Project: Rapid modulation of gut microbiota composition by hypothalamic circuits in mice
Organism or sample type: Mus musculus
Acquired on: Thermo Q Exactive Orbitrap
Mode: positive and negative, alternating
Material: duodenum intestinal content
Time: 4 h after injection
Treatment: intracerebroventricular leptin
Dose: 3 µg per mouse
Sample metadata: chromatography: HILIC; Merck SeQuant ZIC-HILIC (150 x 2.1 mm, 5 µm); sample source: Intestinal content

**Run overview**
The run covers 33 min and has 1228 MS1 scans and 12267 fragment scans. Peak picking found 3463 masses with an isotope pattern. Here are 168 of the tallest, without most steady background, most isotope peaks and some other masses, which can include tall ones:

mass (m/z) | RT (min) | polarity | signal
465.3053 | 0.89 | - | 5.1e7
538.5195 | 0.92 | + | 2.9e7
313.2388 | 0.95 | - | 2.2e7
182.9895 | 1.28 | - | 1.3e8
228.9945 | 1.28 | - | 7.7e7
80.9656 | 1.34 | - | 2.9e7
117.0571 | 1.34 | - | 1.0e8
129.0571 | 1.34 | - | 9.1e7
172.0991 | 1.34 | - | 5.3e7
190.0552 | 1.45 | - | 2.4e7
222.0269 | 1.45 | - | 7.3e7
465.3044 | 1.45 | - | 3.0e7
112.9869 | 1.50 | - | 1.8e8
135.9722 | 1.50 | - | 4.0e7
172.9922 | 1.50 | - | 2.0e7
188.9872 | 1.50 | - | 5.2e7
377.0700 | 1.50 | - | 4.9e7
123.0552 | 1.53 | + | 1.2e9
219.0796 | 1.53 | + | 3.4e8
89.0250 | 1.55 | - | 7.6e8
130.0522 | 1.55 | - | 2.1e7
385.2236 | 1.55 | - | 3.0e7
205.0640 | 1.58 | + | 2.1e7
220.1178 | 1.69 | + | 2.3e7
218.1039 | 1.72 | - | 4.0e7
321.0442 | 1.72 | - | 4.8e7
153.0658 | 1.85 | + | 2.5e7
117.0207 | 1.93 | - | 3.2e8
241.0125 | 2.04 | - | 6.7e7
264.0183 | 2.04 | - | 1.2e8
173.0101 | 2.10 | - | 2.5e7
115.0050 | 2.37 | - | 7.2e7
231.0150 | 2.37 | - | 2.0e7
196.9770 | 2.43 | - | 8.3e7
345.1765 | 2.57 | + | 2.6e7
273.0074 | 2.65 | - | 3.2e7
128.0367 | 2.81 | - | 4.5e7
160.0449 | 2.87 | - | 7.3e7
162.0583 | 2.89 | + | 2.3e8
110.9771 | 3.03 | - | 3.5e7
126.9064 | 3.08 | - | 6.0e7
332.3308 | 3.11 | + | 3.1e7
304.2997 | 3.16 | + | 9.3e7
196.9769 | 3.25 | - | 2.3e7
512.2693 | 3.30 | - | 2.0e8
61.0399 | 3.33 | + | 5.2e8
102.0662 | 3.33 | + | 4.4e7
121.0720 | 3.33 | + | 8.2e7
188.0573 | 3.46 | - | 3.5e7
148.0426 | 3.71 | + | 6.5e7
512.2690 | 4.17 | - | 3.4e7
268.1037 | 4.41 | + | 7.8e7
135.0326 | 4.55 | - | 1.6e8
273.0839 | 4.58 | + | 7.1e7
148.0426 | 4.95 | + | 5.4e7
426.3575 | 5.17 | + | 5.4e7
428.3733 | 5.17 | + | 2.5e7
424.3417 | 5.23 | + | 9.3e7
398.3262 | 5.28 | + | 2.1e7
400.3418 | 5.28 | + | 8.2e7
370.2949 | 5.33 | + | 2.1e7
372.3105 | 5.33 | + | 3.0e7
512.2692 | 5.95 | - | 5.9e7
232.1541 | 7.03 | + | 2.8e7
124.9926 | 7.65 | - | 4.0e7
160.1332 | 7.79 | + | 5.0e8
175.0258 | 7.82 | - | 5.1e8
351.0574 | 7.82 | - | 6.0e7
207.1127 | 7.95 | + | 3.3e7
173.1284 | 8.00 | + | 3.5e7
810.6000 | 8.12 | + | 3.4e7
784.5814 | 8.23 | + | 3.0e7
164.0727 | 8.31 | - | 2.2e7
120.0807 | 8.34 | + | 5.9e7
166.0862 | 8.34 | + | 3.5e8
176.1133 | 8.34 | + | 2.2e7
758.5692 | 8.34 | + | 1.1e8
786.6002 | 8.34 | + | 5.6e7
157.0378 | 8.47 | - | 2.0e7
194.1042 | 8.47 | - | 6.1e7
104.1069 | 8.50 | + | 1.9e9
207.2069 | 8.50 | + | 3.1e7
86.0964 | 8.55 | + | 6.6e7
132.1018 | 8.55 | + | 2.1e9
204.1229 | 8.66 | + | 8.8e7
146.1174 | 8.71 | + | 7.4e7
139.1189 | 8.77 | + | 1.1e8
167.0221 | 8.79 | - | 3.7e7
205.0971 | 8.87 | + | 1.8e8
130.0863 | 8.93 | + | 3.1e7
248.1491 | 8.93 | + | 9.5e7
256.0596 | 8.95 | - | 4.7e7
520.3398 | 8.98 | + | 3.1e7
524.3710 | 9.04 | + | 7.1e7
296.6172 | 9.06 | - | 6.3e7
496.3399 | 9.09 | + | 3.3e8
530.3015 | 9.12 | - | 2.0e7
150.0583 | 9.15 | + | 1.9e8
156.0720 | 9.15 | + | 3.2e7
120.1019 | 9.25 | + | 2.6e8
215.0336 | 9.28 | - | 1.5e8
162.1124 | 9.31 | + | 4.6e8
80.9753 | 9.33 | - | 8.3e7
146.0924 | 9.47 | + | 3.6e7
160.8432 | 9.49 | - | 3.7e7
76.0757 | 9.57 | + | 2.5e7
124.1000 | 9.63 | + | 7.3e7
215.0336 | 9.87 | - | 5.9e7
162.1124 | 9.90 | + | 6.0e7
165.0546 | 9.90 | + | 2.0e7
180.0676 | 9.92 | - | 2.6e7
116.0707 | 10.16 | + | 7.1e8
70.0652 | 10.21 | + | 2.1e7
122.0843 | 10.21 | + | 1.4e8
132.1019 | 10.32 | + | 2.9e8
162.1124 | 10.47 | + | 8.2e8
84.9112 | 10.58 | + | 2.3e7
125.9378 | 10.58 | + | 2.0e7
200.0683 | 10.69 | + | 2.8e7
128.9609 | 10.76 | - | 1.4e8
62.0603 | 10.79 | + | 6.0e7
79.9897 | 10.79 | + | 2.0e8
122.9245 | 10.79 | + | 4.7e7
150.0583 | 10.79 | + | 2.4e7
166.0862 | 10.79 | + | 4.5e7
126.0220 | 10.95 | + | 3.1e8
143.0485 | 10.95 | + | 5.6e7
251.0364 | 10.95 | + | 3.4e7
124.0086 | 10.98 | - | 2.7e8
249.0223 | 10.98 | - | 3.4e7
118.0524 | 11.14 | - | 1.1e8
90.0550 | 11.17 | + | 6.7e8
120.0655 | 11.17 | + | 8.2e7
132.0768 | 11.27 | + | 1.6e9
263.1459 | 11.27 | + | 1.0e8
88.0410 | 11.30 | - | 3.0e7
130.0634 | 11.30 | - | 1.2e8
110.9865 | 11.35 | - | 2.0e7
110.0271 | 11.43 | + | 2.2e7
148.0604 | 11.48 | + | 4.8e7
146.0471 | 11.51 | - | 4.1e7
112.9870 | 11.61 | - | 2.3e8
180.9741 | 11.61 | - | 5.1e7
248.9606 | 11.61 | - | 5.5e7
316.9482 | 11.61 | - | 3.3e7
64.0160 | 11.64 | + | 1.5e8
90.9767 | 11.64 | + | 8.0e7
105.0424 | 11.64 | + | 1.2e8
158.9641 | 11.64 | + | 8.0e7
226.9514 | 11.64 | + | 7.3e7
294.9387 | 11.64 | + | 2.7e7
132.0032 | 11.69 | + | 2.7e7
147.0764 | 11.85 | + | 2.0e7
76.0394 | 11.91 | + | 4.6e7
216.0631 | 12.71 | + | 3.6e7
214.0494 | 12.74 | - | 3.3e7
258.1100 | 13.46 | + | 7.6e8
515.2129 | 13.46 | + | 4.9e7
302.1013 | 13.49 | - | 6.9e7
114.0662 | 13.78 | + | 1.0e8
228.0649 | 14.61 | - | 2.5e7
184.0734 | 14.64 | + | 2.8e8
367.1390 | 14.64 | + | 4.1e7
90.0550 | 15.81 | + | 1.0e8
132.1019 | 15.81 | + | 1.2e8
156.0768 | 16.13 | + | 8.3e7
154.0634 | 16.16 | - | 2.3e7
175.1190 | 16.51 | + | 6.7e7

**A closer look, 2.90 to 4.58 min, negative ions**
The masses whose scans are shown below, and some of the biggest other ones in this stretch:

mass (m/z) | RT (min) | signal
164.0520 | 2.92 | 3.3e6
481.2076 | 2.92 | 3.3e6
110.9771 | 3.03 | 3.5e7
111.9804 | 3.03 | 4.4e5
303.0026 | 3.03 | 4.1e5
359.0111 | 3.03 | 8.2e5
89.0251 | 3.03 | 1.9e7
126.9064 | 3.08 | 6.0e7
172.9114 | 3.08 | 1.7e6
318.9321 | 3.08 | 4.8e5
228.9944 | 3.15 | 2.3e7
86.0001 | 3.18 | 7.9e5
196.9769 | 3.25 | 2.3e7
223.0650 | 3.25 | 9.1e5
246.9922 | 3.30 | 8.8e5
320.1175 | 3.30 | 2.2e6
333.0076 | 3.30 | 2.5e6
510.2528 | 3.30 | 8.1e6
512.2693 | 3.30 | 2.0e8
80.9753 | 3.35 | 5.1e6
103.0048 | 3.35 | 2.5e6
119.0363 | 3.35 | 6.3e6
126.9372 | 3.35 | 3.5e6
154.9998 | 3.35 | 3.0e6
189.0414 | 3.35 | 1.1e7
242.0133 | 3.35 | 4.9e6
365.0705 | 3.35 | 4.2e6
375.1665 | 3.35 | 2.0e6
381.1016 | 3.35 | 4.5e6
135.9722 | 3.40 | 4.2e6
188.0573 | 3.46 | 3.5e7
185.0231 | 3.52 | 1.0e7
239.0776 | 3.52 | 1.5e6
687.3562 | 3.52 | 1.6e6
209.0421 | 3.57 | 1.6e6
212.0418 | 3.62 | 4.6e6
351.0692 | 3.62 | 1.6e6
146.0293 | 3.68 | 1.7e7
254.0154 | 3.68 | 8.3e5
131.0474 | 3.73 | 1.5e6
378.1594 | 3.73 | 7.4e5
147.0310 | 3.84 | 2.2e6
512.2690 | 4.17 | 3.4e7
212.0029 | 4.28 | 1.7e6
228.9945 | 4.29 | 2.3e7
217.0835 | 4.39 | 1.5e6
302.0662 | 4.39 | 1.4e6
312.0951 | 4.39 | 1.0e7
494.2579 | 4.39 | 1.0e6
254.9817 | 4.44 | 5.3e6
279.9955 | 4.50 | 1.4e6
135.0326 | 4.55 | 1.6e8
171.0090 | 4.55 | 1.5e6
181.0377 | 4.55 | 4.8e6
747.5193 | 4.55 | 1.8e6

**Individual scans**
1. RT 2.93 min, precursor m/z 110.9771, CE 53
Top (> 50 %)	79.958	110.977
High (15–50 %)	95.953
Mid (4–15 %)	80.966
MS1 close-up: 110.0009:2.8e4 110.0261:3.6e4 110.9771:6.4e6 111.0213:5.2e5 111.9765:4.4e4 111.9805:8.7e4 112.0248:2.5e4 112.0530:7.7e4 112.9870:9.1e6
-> Likely inorganic or metal-containing ion.

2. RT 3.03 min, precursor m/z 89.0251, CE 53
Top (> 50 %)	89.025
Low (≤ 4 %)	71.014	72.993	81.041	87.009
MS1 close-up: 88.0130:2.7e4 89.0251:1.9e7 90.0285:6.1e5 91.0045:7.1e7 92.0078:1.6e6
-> C3H5O3-; most likely C3H6O3 as [M-H]-. No structure assigned.
Annotated peaks: 71.014: C3H3O2- (loss of H2O); 72.993: C2HO3- (loss of CH4); 89.025: C3H5O3- (precursor)
Possible structures for C3H6O3 [M-H]- (probability): Lactic acid, CC(O)C(=O)O: 0.24; 1,1-dihydroxypropan-2-one, CC(=O)C(O)O: 0.08; Dihydroxyacetone, O=C(CO)CO: 0.06; prop-2-ene-1,1,2-triol, C=C(O)C(O)O: 0.05; 3,3-dihydroxypropanal, O=CCC(O)O: 0.04; something else: 0.53

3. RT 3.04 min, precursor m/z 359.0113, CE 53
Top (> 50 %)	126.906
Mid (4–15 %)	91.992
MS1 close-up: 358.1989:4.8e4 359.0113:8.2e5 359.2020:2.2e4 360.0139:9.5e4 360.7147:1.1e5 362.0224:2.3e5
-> Likely inorganic or metal-containing ion.

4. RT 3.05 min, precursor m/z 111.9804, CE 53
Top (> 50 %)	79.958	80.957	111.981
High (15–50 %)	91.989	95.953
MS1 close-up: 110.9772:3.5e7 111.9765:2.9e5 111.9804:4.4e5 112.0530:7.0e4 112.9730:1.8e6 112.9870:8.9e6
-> Likely inorganic or metal-containing ion.

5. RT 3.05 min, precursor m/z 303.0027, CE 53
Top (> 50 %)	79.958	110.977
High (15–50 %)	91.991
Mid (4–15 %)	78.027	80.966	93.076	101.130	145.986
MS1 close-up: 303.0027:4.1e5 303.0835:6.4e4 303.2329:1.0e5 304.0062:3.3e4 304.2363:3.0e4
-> Likely inorganic or metal-containing ion.

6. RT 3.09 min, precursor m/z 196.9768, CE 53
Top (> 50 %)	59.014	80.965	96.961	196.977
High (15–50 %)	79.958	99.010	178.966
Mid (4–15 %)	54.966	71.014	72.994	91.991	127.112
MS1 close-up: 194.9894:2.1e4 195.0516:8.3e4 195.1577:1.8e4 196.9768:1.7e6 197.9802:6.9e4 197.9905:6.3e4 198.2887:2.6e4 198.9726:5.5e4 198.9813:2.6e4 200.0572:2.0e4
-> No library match. No formula scored well. Neutral losses: H2O to 178.966. Fragments with one fitting formula: 72.994 C2HO3-, 71.014 C3H3O2-, 59.014 C2H3O2-.

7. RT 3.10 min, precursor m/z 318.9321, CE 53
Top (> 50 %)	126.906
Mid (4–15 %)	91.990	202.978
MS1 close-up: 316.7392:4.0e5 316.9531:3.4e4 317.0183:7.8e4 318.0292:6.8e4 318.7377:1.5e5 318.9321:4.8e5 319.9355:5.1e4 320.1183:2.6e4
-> Likely inorganic or metal-containing ion.

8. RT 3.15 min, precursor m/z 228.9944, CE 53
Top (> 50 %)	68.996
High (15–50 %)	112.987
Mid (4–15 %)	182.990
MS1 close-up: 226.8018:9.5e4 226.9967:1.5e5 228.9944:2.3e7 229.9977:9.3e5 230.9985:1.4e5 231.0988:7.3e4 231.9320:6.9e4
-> Best ion formula, uncertain: C4H3F6O4-.
Annotated peaks: 68.996: CF3-; 182.990: C3HF6O2- (loss of CH2O2)

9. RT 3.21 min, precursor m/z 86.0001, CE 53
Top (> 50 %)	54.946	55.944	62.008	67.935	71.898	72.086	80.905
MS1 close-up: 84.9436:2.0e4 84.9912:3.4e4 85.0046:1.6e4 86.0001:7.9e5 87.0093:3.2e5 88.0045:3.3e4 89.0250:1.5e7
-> Likely inorganic or metal-containing ion.

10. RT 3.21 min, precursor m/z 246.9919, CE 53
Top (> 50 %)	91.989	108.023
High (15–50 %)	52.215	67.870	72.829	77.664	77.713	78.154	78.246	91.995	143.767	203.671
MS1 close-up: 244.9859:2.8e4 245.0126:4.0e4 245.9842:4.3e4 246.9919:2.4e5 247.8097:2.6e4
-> The ion is C8H7O7S-. A better scan would help confirm this. Some main peaks are unassigned, so the spectrum may be mixed.

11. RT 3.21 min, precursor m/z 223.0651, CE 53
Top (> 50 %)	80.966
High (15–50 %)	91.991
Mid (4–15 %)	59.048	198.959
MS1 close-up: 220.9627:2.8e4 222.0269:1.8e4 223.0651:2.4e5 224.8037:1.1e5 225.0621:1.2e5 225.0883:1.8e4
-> C8H15O5S-; most likely C8H16O5S as [M-H]-. No structure assigned. A better scan would help confirm this.
Annotated peaks: 80.966: HO3S-

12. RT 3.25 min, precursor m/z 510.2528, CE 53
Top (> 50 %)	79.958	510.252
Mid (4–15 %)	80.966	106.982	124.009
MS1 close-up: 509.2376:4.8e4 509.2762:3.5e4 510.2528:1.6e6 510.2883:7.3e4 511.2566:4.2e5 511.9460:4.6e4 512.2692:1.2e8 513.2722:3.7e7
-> Best ion formula, uncertain: C26H40NO7S-. Likely class: Steroids and steroid derivatives.
Annotated peaks: 80.966: HO3S-; 510.252: C26H40NO7S- (precursor)

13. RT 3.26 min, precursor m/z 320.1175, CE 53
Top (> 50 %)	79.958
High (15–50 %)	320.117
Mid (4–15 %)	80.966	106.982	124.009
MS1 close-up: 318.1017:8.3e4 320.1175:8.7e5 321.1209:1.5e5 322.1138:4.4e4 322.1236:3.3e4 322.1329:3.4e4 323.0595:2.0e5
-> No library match. Formula candidates: C13H22NO6S- 0.56. Top candidate: [M-H]- of C13H23NO6S.

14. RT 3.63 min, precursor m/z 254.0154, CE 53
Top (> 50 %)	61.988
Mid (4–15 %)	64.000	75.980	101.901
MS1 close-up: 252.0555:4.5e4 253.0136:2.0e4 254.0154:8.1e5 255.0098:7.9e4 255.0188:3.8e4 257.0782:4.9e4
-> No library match. Formula candidates: C7H12NO5S2- 0.09.

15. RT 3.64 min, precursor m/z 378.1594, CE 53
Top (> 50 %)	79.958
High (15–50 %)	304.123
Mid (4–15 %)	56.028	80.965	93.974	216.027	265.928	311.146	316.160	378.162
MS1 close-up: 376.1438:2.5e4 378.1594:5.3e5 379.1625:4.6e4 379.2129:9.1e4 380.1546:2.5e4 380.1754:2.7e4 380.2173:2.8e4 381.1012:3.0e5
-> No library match. Formula candidates: C16H28NO7S- 0.33.

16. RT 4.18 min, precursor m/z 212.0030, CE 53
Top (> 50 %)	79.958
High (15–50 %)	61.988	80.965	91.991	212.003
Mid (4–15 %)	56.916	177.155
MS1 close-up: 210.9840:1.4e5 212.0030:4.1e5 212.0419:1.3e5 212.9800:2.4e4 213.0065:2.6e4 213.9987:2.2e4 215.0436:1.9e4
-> Likely inorganic or metal-containing ion.

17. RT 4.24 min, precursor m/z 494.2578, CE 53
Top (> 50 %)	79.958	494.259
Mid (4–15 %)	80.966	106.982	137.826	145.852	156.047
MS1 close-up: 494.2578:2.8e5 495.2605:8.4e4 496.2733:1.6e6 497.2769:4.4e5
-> C26H40NO6S-; most likely C26H41NO6S as [M-H]-. No structure assigned. Likely class: Steroids and steroid derivatives.
Annotated peaks: 80.966: HO3S-; 494.259: C26H40NO6S- (precursor)
Possible structures for C26H41NO6S [M-H]- (probability): CC(=CCC(=O)NCCS(=O)(=O)O)C1CCC2C3C(O)CC4CC(=O)CCC4(C)C3CCC12C: 0.06; CC(CCC(=O)NCCS(=O)(=O)O)C1CCC2C3C=CC4CC(=O)CCC4(C)C3CC(O)C12C (in silico): 0.04; something else: 0.90

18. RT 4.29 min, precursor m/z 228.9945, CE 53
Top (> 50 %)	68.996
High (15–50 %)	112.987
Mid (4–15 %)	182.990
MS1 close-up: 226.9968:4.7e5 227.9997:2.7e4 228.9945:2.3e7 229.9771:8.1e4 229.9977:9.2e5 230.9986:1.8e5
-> Best ion formula, uncertain: C4H3F6O4-.
Annotated peaks: 68.996: CF3-; 182.990: C3HF6O2- (loss of CH2O2)

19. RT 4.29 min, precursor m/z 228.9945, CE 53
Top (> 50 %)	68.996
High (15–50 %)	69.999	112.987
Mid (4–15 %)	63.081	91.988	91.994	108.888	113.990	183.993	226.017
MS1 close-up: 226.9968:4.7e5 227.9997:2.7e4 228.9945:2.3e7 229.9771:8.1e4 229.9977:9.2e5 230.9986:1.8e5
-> The ion is C4H3F6O4-. Likely class: Organooxygen compounds. A better scan would help confirm this.
Annotated peaks: 68.996: CF3-

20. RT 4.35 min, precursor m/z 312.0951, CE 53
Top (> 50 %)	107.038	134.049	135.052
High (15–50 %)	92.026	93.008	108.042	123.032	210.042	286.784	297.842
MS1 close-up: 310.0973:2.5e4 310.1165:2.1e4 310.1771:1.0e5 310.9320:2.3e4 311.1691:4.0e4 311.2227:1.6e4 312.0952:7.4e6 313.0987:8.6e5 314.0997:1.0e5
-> Tentatively Adenosine, Nc1ncnc2c1ncn2C1OC(CO)C(O)C1O or a related isomer (C10H13N5O4, [M+HCOO]-).
Annotated peaks: 92.026: C4H2N3-; 107.038: C6H5NO-•; 123.032: C4H3N4O-; 134.049: C7H6N2O-•
Possible structures for C10H13N5O4 [M+HCOO]- (probability): Adenosine, Nc1ncnc2c1ncn2C1OC(CO)C(O)C1O: 0.47; 5-[(6-aminopurin-9-yl)methyl]oxolane-2,3,4-triol, Nc1ncnc2c1ncn2CC1OC(O)C(O)C1O: 0.04; something else: 0.49

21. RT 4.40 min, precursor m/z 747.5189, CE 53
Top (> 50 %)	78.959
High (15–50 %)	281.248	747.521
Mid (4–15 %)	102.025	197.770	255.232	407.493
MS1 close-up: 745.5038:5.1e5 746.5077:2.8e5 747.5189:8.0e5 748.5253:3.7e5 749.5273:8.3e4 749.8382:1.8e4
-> Probably PA 36:1, C39H75O8P, as [M+HCOO]-. A better scan would help confirm this.
Annotated peaks: 78.959: O3P-; 255.232: C16H31O2-; 281.248: C18H33O2-; 747.521: C40H76O10P- (precursor)

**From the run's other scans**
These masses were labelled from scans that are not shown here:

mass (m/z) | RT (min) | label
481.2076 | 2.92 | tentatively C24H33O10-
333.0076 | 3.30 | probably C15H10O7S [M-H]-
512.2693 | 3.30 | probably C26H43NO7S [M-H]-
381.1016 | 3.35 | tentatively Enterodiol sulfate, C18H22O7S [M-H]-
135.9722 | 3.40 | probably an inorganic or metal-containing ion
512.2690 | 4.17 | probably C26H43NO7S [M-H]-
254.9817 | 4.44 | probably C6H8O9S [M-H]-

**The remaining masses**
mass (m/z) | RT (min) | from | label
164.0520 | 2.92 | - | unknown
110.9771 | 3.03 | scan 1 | probably an inorganic or metal-containing ion
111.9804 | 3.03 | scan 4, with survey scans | probably an isotope peak of 110.9771
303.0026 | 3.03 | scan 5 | probably an inorganic or metal-containing ion
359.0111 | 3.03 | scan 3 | probably an inorganic or metal-containing ion
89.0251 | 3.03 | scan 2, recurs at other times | probably C3H6O3 [M-H]- (perhaps background, or a peak's tail)
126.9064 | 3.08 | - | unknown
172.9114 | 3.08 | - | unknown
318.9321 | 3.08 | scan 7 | probably an inorganic or metal-containing ion
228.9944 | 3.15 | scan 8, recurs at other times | tentatively C4H3F6O4- (perhaps background, or a peak's tail)
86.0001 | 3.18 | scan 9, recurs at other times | probably an inorganic or metal-containing ion (perhaps background, or a peak's tail)
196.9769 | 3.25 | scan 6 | unknown
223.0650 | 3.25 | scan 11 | probably C8H16O5S [M-H]-
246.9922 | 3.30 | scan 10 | probably C8H7O7S- (the spectrum may be mixed)
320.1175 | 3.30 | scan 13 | unknown
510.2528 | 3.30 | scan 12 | tentatively C26H40NO7S-
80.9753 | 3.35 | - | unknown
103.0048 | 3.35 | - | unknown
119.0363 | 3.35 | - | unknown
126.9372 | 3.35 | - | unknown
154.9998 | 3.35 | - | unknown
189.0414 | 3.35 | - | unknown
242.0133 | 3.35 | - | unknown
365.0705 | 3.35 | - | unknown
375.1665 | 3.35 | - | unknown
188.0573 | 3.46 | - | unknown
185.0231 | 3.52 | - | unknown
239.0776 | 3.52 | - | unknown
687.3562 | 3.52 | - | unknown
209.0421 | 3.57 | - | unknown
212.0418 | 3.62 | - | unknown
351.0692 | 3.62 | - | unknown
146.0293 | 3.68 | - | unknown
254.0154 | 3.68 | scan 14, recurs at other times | unknown (perhaps background, or a peak's tail)
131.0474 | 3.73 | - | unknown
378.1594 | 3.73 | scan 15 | unknown
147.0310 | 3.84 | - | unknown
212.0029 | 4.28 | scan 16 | probably an inorganic or metal-containing ion
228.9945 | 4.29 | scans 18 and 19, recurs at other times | tentatively C4H3F6O4- (perhaps background, or a peak's tail)
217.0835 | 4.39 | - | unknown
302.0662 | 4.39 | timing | probably [M+Cl]- of the molecule that gives 312.0951 (tentatively Adenosine or an isomer)
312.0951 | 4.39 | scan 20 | tentatively Adenosine or an isomer, C10H13N5O4 [M+HCOO]-
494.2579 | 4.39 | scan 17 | probably C26H41NO6S [M-H]-
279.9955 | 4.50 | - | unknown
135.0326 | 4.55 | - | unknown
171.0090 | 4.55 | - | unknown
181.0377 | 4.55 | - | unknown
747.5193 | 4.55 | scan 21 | likely PA 36:1, C39H75O8P [M+HCOO]-

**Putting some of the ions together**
- At 4.39 min, 2 masses probably come from one molecule, tentatively Adenosine or an isomer (C10H13N5O4): 312.0951 [M+HCOO]- and 302.0662 [M+Cl]-.